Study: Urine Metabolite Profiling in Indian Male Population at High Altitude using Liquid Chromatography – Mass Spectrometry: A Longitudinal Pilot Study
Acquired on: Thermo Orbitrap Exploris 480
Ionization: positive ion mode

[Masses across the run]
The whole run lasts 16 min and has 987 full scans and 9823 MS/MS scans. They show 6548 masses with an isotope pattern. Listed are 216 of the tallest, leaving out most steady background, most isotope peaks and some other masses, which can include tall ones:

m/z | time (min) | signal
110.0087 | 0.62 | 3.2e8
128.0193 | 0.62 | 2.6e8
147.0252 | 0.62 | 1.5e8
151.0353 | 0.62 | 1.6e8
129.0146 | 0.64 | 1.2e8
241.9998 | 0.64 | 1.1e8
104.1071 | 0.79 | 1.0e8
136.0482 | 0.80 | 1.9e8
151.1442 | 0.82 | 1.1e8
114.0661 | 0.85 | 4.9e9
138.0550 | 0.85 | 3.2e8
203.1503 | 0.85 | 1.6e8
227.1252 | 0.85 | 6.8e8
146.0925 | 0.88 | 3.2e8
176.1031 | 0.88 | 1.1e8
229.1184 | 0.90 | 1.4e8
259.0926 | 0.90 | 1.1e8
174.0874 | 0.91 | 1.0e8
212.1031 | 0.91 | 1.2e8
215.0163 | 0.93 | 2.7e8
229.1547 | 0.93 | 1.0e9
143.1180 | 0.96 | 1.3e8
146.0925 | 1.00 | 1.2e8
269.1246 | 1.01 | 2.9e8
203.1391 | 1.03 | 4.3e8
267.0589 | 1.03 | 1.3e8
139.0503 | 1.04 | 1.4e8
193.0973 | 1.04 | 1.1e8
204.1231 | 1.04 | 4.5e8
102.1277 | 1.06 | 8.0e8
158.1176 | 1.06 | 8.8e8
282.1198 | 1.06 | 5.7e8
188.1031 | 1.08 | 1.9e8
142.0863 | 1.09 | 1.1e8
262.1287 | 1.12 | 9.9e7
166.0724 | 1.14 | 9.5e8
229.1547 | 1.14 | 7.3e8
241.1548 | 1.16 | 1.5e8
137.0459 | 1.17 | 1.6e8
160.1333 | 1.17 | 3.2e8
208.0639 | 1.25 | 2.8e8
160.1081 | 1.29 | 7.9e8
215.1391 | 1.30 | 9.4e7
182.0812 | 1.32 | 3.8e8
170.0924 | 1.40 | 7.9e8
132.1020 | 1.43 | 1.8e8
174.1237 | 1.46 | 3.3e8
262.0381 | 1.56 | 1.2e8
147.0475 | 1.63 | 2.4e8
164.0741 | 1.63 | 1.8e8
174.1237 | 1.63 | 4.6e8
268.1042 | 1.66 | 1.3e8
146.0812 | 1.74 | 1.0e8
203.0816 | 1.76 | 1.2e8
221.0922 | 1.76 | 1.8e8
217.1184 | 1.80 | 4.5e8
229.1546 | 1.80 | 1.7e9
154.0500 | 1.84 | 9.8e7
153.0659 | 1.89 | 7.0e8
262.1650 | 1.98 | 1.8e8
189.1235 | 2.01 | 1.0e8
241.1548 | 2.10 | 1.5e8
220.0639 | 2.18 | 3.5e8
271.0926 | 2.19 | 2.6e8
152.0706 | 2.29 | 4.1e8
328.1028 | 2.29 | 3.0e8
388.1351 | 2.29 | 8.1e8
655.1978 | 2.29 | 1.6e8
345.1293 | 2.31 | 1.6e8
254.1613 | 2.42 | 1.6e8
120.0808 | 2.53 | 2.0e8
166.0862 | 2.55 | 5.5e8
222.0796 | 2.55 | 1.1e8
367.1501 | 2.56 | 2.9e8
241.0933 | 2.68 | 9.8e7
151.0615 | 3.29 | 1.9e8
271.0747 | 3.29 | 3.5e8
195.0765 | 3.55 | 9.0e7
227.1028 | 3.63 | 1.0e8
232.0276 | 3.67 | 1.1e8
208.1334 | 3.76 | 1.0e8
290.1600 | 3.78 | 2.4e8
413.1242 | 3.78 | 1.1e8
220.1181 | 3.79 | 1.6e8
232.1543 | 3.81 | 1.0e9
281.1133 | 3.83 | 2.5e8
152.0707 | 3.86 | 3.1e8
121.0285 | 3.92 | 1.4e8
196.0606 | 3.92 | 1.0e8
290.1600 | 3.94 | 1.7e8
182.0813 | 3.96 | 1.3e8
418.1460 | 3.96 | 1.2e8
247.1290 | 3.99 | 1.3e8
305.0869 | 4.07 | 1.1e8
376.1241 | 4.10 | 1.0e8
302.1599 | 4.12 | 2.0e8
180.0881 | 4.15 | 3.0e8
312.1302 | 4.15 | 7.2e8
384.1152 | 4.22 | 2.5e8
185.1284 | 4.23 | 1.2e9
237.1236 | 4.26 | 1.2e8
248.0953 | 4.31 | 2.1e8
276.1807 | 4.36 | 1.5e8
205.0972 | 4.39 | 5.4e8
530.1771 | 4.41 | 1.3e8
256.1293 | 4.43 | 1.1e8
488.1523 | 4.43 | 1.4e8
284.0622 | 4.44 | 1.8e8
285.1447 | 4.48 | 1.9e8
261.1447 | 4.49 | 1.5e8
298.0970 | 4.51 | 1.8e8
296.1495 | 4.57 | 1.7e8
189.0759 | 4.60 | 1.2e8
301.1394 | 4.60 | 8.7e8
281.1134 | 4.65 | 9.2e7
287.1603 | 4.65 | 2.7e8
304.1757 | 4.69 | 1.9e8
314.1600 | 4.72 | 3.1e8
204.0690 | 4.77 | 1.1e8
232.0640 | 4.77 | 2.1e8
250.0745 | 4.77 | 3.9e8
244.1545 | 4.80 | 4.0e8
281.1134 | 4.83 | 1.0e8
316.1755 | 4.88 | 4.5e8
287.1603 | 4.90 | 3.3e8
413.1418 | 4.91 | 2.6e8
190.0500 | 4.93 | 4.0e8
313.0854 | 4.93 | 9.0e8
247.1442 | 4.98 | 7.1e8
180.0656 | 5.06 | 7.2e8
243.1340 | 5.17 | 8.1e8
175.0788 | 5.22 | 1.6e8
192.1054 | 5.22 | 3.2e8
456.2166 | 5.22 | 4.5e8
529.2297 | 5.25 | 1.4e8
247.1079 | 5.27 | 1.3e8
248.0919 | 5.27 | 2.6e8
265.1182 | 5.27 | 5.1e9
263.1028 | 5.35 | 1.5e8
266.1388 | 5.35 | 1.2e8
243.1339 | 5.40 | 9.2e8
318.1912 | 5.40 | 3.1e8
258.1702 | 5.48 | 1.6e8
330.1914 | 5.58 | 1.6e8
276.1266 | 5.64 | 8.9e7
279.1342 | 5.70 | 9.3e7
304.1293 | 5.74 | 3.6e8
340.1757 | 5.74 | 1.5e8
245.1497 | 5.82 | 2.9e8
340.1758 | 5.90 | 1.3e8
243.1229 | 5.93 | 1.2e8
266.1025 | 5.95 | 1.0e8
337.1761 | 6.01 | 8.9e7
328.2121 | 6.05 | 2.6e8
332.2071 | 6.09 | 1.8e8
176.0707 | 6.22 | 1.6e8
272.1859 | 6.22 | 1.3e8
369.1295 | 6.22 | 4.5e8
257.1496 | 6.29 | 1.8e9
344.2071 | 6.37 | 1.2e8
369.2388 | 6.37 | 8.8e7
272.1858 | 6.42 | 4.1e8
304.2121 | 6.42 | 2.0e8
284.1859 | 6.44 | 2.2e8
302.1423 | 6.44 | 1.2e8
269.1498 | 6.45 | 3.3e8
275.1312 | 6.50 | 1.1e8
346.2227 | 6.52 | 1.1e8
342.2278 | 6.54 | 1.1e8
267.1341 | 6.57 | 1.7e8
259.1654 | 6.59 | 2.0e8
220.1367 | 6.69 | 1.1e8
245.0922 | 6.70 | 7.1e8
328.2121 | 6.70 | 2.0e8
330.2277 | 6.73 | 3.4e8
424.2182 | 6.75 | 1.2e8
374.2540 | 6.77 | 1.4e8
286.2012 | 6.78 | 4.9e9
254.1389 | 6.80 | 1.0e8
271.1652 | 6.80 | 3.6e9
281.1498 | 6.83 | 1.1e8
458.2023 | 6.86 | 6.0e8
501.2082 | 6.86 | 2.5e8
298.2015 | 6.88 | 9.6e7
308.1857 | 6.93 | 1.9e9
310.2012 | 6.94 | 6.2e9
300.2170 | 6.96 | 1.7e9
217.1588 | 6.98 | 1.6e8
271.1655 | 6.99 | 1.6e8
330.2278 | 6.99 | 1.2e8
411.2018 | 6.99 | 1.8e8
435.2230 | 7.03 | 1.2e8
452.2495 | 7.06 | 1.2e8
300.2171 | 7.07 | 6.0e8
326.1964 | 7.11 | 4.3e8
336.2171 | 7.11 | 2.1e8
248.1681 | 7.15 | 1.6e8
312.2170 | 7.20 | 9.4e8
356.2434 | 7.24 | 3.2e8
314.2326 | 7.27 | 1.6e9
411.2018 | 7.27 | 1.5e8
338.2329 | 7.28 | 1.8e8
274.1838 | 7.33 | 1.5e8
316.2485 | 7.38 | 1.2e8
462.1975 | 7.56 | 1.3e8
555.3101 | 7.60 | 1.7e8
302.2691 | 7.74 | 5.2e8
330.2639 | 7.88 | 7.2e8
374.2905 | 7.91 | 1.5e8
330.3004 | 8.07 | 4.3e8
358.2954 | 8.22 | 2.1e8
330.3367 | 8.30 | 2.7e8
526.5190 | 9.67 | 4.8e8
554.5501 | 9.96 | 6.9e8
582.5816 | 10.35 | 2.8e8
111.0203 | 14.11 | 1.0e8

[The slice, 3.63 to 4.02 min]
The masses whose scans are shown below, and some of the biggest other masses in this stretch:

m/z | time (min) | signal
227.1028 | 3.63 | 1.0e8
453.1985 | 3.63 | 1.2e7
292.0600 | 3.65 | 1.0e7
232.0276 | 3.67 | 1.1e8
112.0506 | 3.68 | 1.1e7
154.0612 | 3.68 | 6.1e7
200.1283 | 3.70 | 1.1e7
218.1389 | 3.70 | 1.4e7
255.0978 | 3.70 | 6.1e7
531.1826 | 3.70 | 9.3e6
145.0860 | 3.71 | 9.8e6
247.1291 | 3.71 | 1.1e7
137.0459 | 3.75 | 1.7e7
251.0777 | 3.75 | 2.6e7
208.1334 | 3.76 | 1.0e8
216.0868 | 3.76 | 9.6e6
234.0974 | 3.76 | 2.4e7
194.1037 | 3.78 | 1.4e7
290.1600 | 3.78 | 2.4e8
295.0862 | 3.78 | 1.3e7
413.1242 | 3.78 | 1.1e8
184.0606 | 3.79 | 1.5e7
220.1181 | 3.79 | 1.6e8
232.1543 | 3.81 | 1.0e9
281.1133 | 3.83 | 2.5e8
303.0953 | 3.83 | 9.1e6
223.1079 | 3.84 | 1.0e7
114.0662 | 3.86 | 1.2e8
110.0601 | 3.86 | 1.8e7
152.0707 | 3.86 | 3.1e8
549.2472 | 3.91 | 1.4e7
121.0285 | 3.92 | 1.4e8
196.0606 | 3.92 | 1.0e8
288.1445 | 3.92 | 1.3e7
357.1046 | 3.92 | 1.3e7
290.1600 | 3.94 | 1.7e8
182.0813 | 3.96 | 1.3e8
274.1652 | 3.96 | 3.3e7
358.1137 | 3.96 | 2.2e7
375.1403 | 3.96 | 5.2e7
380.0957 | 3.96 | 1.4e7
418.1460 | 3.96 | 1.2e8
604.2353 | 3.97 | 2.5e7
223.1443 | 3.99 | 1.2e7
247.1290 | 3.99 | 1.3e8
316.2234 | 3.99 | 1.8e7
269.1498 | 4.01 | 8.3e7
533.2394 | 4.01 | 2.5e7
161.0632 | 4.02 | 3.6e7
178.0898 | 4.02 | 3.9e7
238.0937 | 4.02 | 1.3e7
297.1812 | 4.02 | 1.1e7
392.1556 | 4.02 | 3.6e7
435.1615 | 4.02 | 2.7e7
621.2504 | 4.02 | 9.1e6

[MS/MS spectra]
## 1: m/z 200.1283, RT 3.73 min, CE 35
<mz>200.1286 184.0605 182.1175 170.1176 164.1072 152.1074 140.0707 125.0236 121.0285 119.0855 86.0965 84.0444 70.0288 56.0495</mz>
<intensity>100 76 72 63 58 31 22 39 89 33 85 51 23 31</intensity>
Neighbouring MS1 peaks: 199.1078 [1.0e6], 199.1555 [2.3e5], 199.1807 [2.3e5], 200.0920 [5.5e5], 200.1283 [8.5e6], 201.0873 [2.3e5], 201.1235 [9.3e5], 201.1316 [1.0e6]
Ion formula probably C10H18NO3+.
Peaks:
  200.1286: C10H18NO3+ (precursor)
  182.1175: C10H16NO2+
  170.1176: C9H16NO2+
  164.1072: C10H14NO+
  152.1074: C9H14NO+
  119.0855: C9H11+

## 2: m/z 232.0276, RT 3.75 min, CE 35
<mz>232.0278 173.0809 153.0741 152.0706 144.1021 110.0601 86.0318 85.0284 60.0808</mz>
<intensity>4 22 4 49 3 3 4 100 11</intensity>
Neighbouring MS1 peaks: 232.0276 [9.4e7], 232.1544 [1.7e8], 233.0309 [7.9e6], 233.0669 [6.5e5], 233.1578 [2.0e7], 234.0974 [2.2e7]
Likely Paracetamol sulfate, CC(=O)Nc1ccc(OS(=O)(=O)O)cc1 (C8H9NO5S, [M+H]+). The spectrum may be mixed.
Peaks:
  232.0278: C8H10NO5S+ (precursor)
  152.0706: C8H10NO2+
  85.0284: C4H5O2+
Chance of each structure for C8H9NO5S [M+H]+:
  Paracetamol sulfate, CC(=O)Nc1ccc(OS(=O)(=O)O)cc1: 78%
  not listed: 22%

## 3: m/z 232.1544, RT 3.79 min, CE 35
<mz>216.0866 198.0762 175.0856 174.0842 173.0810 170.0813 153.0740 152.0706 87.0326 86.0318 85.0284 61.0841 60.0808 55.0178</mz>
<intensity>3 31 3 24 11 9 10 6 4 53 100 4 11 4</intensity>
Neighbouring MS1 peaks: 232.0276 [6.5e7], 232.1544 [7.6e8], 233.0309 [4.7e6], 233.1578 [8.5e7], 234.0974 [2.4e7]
Lipid: CAR 4:0 (C11H21NO4, [M+H]+).
Peaks:
  173.0810: C8H13O4+
  170.0813: C8H12NO3+
  152.0706: C8H10NO2+
  85.0284: C4H5O2+
  60.0808: C3H10N+
  55.0178: C3H3O+

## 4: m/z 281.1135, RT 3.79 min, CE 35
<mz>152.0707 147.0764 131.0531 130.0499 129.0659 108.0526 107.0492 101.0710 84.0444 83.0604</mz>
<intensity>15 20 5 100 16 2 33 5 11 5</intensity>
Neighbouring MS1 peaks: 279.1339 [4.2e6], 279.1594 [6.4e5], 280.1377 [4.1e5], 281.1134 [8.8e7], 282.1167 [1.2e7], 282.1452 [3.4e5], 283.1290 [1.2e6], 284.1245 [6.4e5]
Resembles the [M+H]+ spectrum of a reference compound (NC(=O)CCC(NC(=O)CCc1ccccc1)C(=O)O, m/z 279.1339); the precursor differs by +O -CH2. Ion C13H17N2O5+, neutral C13H16N2O5.
Peaks:
  152.0707: C8H10NO2+
  147.0764: C5H11N2O3+
  130.0499: C5H8NO3+
  129.0659: C5H9N2O2+
  107.0492: C7H7O+
  101.0710: C4H9N2O+
  84.0444: C4H6NO+
  83.0604: C4H7N2+

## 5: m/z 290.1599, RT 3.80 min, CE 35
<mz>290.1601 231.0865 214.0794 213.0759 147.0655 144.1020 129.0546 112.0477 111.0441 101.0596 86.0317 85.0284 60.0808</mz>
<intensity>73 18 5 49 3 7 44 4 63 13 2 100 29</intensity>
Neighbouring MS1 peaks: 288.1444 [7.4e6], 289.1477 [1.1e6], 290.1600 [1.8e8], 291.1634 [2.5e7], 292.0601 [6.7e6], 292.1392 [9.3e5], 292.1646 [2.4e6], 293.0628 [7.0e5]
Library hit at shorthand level: CAR 6:1;O2 | C13H23NO6 | [M+H]+.
Peaks:
  290.1601: C13H24NO6+ (precursor)
  231.0865: C10H15O6+
  213.0759: C10H13O5+
  144.1020: C7H14NO2+
  129.0546: C6H9O3+
  111.0441: C6H7O2+
  101.0596: C5H9O2+
  85.0284: C4H5O2+
  60.0808: C3H10N+

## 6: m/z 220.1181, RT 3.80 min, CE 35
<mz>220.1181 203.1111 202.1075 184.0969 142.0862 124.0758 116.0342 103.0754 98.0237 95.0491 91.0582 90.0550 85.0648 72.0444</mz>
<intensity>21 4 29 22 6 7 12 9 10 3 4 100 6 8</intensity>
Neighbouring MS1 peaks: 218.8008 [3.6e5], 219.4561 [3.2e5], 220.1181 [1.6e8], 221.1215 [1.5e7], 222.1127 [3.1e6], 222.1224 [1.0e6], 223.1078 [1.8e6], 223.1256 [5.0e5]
[M+H]+ of pantothenic acid (C9H17NO5); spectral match. OCC(C)(C)C(O)C(=O)NCCC(=O)O.
Peaks:
  220.1181: C9H18NO5+ (precursor)
  202.1075: C9H16NO4+
  184.0969: C9H14NO3+
  142.0862: C7H12NO2+
  124.0758: C7H10NO+
  116.0342: C4H6NO3+
  103.0754: C5H11O2+
  98.0237: C4H4NO2+
  95.0491: C6H7O+
  90.0550: C3H8NO2+
  85.0648: C5H9O+
  72.0444: C3H6NO+

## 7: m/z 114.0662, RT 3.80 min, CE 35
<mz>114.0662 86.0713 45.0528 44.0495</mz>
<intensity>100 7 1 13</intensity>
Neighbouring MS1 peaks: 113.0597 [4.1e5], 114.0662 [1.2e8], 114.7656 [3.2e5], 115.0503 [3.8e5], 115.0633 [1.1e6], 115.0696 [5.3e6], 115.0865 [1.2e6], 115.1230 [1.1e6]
Likely formula C4H7N3O ([M+H]+, ion C4H8N3O+).
Peaks:
  114.0662: C4H8N3O+ (precursor)
  86.0713: C3H8N3+
  44.0495: C2H6N+
Chance of each structure for C4H7N3O [M+H]+:
  Creatinine, CN1CC(=O)NC1=N: 36%
  not listed: 64%

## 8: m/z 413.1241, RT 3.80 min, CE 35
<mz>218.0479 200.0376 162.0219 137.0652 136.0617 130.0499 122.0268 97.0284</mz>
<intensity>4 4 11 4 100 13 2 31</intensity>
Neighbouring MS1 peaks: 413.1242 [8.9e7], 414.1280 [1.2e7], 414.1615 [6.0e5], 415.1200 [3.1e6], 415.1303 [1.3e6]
Likely formula C15H20N6O6S ([M+H]+, ion C15H21N6O6S+).
Peaks:
  200.0376: C8H10NO3S+
  162.0219: C5H8NO3S+
  136.0617: C5H6N5+
  130.0499: C5H8NO3+
  97.0284: C5H5O2+
Chance of each structure for C15H20N6O6S [M+H]+:
  CC(=O)NC(CSCC1OC(n2cnc3c(N)ncnc32)C(O)C1O)C(=O)O (in silico): 22%
  not listed: 78%

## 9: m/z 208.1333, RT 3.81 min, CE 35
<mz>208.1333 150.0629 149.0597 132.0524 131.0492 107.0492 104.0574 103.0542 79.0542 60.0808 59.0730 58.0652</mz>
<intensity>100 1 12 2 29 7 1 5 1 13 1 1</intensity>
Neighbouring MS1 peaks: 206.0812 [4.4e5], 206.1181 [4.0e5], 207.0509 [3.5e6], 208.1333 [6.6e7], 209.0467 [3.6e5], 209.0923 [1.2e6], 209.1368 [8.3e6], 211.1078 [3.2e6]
Phenylalanine betaine, C12H17NO2, [M+H]+, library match (level 2). SMILES C[N+](C)(C)C(Cc1ccccc1)C(=O)[O-]. (Organic acids and derivatives > Carboxylic acids and derivatives).
Peaks:
  208.1333: C12H18NO2+ (precursor)
  149.0597: C9H9O2+
  131.0492: C9H7O+
  107.0492: C7H7O+
  60.0808: C3H10N+ protonated trimethylamine

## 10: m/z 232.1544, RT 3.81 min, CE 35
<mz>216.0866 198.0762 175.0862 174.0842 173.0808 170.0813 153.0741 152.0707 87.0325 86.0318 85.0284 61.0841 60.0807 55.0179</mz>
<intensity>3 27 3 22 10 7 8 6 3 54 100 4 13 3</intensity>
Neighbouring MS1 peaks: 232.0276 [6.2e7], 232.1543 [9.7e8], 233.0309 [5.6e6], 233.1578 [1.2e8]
Level 3: CAR 4:0 | C11H21NO4 | [M+H]+. The spectrum gives chain length, not branching or attachment site.
Peaks:
  173.0808: C8H13O4+
  170.0813: C8H12NO3+
  152.0707: C8H10NO2+
  85.0284: C4H5O2+
  60.0807: C3H10N+

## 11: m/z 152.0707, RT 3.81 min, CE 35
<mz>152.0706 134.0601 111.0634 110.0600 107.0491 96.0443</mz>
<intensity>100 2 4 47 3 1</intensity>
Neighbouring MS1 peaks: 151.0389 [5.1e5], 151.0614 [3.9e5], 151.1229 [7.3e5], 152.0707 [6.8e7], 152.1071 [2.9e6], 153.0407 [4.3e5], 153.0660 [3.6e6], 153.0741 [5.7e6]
The ion is C8H10NO2+.
Peaks:
  152.0706: C8H10NO2+ (precursor)
  110.0600: C6H8NO+
  107.0491: C7H7O+

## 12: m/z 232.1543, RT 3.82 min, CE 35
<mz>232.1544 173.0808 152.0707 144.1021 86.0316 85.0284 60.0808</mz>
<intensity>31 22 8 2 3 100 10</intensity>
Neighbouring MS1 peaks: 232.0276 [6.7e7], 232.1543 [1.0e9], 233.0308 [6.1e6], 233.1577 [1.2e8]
CAR 4:0, C11H21NO4, [M+H]+ (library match). Branching and the place of the chain on the backbone are not determined. Class: acylcarnitine.
Peaks:
  232.1544: C11H22NO4+ (precursor)
  173.0808: C8H13O4+
  144.1021: C7H14NO2+
  85.0284: C4H5O2+
  60.0808: C3H10N+

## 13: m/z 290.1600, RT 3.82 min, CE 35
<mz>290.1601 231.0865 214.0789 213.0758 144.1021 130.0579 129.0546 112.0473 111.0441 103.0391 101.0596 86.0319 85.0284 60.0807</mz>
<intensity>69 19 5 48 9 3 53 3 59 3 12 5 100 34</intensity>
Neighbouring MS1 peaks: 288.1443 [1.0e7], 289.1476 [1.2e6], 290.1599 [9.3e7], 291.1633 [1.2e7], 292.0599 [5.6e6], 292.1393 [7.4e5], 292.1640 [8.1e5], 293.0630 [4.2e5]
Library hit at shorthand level: CAR 6:1;O2 | C13H23NO6 | [M+H]+.
Peaks:
  290.1601: C13H24NO6+ (precursor)
  231.0865: C10H15O6+
  213.0758: C10H13O5+
  144.1021: C7H14NO2+
  129.0546: C6H9O3+
  111.0441: C6H7O2+
  103.0391: C4H7O3+
  101.0596: C5H9O2+
  85.0284: C4H5O2+
  60.0807: C3H10N+

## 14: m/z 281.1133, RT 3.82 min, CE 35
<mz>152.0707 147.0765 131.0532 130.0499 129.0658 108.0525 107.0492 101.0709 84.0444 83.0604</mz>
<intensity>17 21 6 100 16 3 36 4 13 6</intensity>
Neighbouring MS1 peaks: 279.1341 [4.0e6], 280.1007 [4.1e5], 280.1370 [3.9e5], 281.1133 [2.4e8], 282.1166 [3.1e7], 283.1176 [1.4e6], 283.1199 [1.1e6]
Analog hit: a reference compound | NC(=O)CCC(NC(=O)CCc1ccccc1)C(=O)O | [M+H]+ | delta +1.9793 | +O -CH2. Ion C13H17N2O5+, neutral C13H16N2O5.
Peaks:
  152.0707: C8H10NO2+
  147.0765: C5H11N2O3+
  130.0499: C5H8NO3+
  129.0658: C5H9N2O2+
  107.0492: C7H7O+
  101.0709: C4H9N2O+
  84.0444: C4H6NO+
  83.0604: C4H7N2+

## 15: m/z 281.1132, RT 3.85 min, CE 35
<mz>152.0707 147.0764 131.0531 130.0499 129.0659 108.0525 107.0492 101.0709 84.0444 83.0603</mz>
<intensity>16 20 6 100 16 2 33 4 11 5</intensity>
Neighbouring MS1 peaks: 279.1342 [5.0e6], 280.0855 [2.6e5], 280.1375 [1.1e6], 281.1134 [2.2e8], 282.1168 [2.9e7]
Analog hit: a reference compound | NC(=O)CCC(NC(=O)CCc1ccccc1)C(=O)O | [M+H]+ | delta +1.9793 | +O -CH2. Likely C13H16N2O5, observed as [M+H]+.
Peaks:
  152.0707: C8H10NO2+
  147.0764: C5H11N2O3+
  130.0499: C5H8NO3+
  129.0659: C5H9N2O2+
  107.0492: C7H7O+
  101.0709: C4H9N2O+
  84.0444: C4H6NO+
  83.0603: C4H7N2+

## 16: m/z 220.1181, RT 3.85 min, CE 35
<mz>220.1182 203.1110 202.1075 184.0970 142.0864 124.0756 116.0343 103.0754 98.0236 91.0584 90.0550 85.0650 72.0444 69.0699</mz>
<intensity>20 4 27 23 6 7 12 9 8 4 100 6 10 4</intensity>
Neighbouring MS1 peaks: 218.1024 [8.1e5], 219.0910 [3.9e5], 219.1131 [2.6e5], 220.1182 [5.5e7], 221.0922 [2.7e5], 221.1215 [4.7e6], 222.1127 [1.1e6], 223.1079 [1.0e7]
pantothenic acid, C9H17NO5, [M+H]+, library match (level 2). SMILES CC(C)(CO)C(O)C(=O)NCCC(=O)O. Class: Organooxygen compounds.
Peaks:
  220.1182: C9H18NO5+ (precursor)
  202.1075: C9H16NO4+
  184.0970: C9H14NO3+
  142.0864: C7H12NO2+
  124.0756: C7H10NO+
  116.0343: C4H6NO3+
  103.0754: C5H11O2+
  98.0236: C4H4NO2+
  90.0550: C3H8NO2+
  85.0650: C5H9O+
  72.0444: C3H6NO+
  69.0699: C5H9+

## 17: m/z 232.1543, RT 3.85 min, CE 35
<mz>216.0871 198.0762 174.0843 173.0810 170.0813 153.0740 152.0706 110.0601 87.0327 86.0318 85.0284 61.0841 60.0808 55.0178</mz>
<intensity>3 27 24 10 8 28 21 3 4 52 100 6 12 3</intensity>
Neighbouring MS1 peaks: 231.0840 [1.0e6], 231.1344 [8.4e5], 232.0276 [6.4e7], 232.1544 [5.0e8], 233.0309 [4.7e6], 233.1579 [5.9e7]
CAR 4:0, C11H21NO4, [M+H]+; acylcarnitine by its class-specific fragments. The spectrum gives chain length, not branching or attachment site.
Peaks:
  173.0810: C8H13O4+
  170.0813: C8H12NO3+
  152.0706: C8H10NO2+
  85.0284: C4H5O2+
  60.0808: C3H10N+

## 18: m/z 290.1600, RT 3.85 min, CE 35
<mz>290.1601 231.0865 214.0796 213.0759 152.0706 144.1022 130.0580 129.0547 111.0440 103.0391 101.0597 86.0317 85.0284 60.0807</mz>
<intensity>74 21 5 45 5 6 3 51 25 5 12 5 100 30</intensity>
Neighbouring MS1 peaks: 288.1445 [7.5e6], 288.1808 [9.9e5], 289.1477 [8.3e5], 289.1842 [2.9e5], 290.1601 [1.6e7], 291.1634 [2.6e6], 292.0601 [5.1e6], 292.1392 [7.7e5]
C13H23NO6, seen as [M+H]+: CAR 6:1;O2. Class: acylcarnitine.
Peaks:
  290.1601: C13H24NO6+ (precursor)
  231.0865: C10H15O6+
  213.0759: C10H13O5+
  144.1022: C7H14NO2+
  129.0547: C6H9O3+
  111.0440: C6H7O2+
  85.0284: C4H5O2+
  60.0807: C3H10N+

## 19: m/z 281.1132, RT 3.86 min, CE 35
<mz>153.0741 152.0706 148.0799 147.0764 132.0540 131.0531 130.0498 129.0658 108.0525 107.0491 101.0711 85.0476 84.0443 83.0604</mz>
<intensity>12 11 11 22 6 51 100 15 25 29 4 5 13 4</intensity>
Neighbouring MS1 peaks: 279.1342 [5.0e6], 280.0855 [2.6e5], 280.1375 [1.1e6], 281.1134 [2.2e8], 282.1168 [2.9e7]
Likely formula C13H16N2O5 ([M+H]+, ion C13H17N2O5+). Likely class: Carboxylic acids and derivatives.
Peaks:
  152.0706: C8H10NO2+
  147.0764: C5H11N2O3+
  130.0498: C5H8NO3+
  129.0658: C5H9N2O2+
  107.0491: C7H7O+
  101.0711: C4H9N2O+
  84.0443: C4H6NO+
Chance of each structure for C13H16N2O5 [M+H]+:
  NC(=O)CCC(NC(=O)Cc1ccc(O)cc1)C(=O)O (in silico): 21%
  3-hydroxyphenylacetoylglutamine, NC(=O)CCC(NC(=O)Cc1cccc(O)c1)C(=O)O: 8%
  not listed: 71%

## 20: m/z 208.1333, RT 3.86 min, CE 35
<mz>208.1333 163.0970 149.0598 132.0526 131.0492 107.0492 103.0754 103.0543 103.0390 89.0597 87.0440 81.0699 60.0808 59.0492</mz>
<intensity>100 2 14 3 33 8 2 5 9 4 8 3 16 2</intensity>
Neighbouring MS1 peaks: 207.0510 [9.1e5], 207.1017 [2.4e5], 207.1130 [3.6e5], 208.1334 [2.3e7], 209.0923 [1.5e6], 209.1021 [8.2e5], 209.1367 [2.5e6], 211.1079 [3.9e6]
The ion is C12H18NO2+.
Peaks:
  208.1333: C12H18NO2+ (precursor)
  149.0598: C9H9O2+
  131.0492: C9H7O+
  107.0492: C7H7O+
  103.0754: C5H11O2+
  103.0543: C8H7+
  87.0440: C4H7O2+
  81.0699: C6H9+
  60.0808: C3H10N+
  59.0492: C3H7O+

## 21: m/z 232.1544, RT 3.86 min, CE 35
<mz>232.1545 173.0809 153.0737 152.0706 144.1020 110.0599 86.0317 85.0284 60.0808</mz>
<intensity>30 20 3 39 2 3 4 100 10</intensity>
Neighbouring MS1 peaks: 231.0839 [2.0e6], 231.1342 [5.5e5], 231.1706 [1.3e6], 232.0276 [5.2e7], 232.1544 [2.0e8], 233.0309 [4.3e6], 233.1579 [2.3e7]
C11H21NO4, seen as [M+H]+: CAR 4:0. The spectrum gives chain length, not branching or attachment site. (acylcarnitine).
Peaks:
  232.1545: C11H22NO4+ (precursor)
  173.0809: C8H13O4+
  144.1020: C7H14NO2+
  85.0284: C4H5O2+
  60.0808: C3H10N+

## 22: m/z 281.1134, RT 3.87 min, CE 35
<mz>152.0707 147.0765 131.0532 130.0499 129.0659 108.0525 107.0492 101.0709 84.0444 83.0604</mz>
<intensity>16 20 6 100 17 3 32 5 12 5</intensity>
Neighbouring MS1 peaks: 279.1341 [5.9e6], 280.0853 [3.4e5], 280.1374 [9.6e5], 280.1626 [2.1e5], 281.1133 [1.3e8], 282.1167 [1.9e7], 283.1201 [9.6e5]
Level 3: related to the [M+H]+ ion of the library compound, NC(=O)CCC(NC(=O)CCc1ccccc1)C(=O)O, with +O -CH2 (+1.9793 Da). So [M+H]+ of C13H16N2O5.
Peaks:
  152.0707: C8H10NO2+
  147.0765: C5H11N2O3+
  130.0499: C5H8NO3+
  129.0659: C5H9N2O2+
  107.0492: C7H7O+
  101.0709: C4H9N2O+
  84.0444: C4H6NO+
  83.0604: C4H7N2+

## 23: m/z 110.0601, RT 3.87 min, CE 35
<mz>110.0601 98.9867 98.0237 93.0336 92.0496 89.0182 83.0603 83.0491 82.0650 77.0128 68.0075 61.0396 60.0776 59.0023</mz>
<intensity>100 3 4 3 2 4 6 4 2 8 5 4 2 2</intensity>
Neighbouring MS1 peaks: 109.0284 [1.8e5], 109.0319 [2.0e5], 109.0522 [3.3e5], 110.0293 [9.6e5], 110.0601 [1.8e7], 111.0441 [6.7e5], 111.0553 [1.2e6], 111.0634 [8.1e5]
Comes out with scan 11, which has this ion among its fragments, so it may be a piece formed before the scan. Without that clue: Ion formula probably C6H8NO+. May be an in-source fragment.

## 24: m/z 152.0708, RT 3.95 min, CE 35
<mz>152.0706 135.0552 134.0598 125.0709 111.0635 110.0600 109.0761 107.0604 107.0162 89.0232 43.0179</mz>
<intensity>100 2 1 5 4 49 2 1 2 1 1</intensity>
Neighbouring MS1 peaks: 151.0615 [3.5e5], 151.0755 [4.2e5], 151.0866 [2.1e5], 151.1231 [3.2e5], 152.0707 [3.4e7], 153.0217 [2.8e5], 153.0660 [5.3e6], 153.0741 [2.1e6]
The ion is C8H10NO2+. May be an in-source fragment.
Peaks:
  152.0706: C8H10NO2+ (precursor)
  110.0600: C6H8NO+

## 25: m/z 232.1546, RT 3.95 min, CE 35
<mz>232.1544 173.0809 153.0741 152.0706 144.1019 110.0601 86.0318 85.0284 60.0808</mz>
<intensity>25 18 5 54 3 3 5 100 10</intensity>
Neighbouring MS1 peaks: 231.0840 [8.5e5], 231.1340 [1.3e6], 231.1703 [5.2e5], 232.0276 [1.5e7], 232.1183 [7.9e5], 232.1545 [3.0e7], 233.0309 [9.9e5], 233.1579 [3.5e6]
Level 3: CAR 4:0 | C11H21NO4 | [M+H]+.
Peaks:
  232.1544: C11H22NO4+ (precursor)
  173.0809: C8H13O4+
  152.0706: C8H10NO2+
  85.0284: C4H5O2+
  60.0808: C3H10N+

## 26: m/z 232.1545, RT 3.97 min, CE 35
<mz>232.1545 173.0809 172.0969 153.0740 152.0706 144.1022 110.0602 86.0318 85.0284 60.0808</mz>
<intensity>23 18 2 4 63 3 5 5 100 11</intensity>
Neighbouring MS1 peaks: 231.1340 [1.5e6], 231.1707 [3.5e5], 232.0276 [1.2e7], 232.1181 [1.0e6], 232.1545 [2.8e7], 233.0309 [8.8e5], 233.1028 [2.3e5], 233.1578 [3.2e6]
Fragments are those of a acylcarnitine. Mass fits CAR 4:0, C11H21NO4, as [M+H]+. The spectrum gives chain length, not branching or attachment site.
Peaks:
  232.1545: C11H22NO4+ (precursor)
  173.0809: C8H13O4+
  152.0706: C8H10NO2+
  110.0602: C6H8NO+
  85.0284: C4H5O2+
  60.0808: C3H10N+

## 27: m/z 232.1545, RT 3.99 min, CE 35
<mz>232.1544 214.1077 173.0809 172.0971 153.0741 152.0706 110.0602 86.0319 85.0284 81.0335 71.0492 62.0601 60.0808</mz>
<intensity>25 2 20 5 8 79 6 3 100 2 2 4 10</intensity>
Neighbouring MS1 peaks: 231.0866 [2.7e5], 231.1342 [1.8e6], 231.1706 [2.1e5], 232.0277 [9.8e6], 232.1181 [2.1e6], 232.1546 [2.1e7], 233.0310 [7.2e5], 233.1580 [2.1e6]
acylcarnitine; CAR 4:0; C11H21NO4; [M+H]+. The spectrum gives chain length, not branching or attachment site.
Peaks:
  232.1544: C11H22NO4+ (precursor)
  173.0809: C8H13O4+
  172.0971: C8H14NO3+
  152.0706: C8H10NO2+
  110.0602: C6H8NO+
  85.0284: C4H5O2+
  62.0601: C2H8NO+
  60.0808: C3H10N+

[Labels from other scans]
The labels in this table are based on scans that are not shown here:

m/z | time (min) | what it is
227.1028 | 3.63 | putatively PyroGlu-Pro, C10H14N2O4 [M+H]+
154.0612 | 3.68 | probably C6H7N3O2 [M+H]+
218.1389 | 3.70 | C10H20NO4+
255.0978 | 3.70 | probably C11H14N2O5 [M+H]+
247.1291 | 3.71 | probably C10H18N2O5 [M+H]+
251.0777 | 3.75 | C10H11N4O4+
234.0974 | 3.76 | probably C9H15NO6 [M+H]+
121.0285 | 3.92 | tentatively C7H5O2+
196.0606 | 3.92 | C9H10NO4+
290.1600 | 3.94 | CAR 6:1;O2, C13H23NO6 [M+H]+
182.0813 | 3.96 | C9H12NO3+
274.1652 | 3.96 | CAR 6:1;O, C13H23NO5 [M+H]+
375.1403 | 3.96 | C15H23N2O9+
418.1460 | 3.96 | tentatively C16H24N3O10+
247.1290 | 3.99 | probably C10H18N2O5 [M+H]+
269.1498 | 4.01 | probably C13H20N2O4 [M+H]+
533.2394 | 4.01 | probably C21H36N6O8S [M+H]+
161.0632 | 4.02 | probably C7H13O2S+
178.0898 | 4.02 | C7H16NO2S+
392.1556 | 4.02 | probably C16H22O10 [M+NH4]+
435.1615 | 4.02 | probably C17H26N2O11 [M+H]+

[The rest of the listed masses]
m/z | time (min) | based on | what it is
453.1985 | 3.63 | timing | probably [2M+H]+ of the molecule that gives 227.1028 (putatively PyroGlu-Pro)
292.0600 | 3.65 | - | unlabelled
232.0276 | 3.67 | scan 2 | likely Paracetamol sulfate, C8H9NO5S [M+H]+ (the spectrum may be mixed)
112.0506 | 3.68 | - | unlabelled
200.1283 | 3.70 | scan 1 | tentatively C10H18NO3+
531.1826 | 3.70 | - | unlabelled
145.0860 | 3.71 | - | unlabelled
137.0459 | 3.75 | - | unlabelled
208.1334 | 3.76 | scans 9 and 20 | putatively Phenylalanine betaine, C12H17NO2 [M+H]+
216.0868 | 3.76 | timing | probably [M+H-H2O]+ of the molecule that gives 234.0974 (C9H15NO6)
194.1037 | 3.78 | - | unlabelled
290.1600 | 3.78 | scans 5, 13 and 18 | putatively CAR 6:1;O2, C13H23NO6 [M+H]+
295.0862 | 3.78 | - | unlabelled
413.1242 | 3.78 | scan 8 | probably C15H20N6O6S [M+H]+
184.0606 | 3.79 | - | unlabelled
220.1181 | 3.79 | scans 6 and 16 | putatively pantothenic acid, C9H17NO5 [M+H]+
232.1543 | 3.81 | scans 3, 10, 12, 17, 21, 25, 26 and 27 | CAR 4:0, C11H21NO4 [M+H]+
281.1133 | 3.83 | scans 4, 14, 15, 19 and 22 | probably C13H16N2O5 [M+H]+
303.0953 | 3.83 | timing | probably [M+Na]+ of the molecule that gives 281.1133 (C13H16N2O5)
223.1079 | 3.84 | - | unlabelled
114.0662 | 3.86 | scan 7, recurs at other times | probably C4H7N3O [M+H]+ (perhaps background, or a peak's tail)
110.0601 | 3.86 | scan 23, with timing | C6H8NO+, probably an in-source fragment of the molecule that gives 152.0707 (C8H10NO2+)
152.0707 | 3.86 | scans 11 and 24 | C8H10NO2+
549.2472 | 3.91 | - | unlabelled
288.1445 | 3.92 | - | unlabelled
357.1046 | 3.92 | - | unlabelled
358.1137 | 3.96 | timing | probably [M+H]+ of the molecule that gives 375.1403 (C15H19NO9)
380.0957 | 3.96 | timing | probably [M+Na]+ of the molecule that gives 375.1403 (C15H19NO9)
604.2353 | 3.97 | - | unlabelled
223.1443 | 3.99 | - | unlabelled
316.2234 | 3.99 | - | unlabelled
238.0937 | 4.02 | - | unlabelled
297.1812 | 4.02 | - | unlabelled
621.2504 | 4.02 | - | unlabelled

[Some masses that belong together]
- At 3.63 min, 2 masses probably come from one molecule, putatively PyroGlu-Pro (C10H14N2O4): 227.1028 [M+H]+ and 453.1985 [2M+H]+.
- At 3.76 min, 2 masses probably come from one molecule, C9H15NO6: 234.0974 [M+H]+ and 216.0868 [M+H-H2O]+.
- At 3.83 min, 2 masses probably come from one molecule, C13H16N2O5: 281.1133 [M+H]+ and 303.0953 [M+Na]+.
- At 3.96 min, 3 masses probably come from one molecule, C15H19NO9: 375.1403 [M+NH4]+, 358.1137 [M+H]+ and 380.0957 [M+Na]+.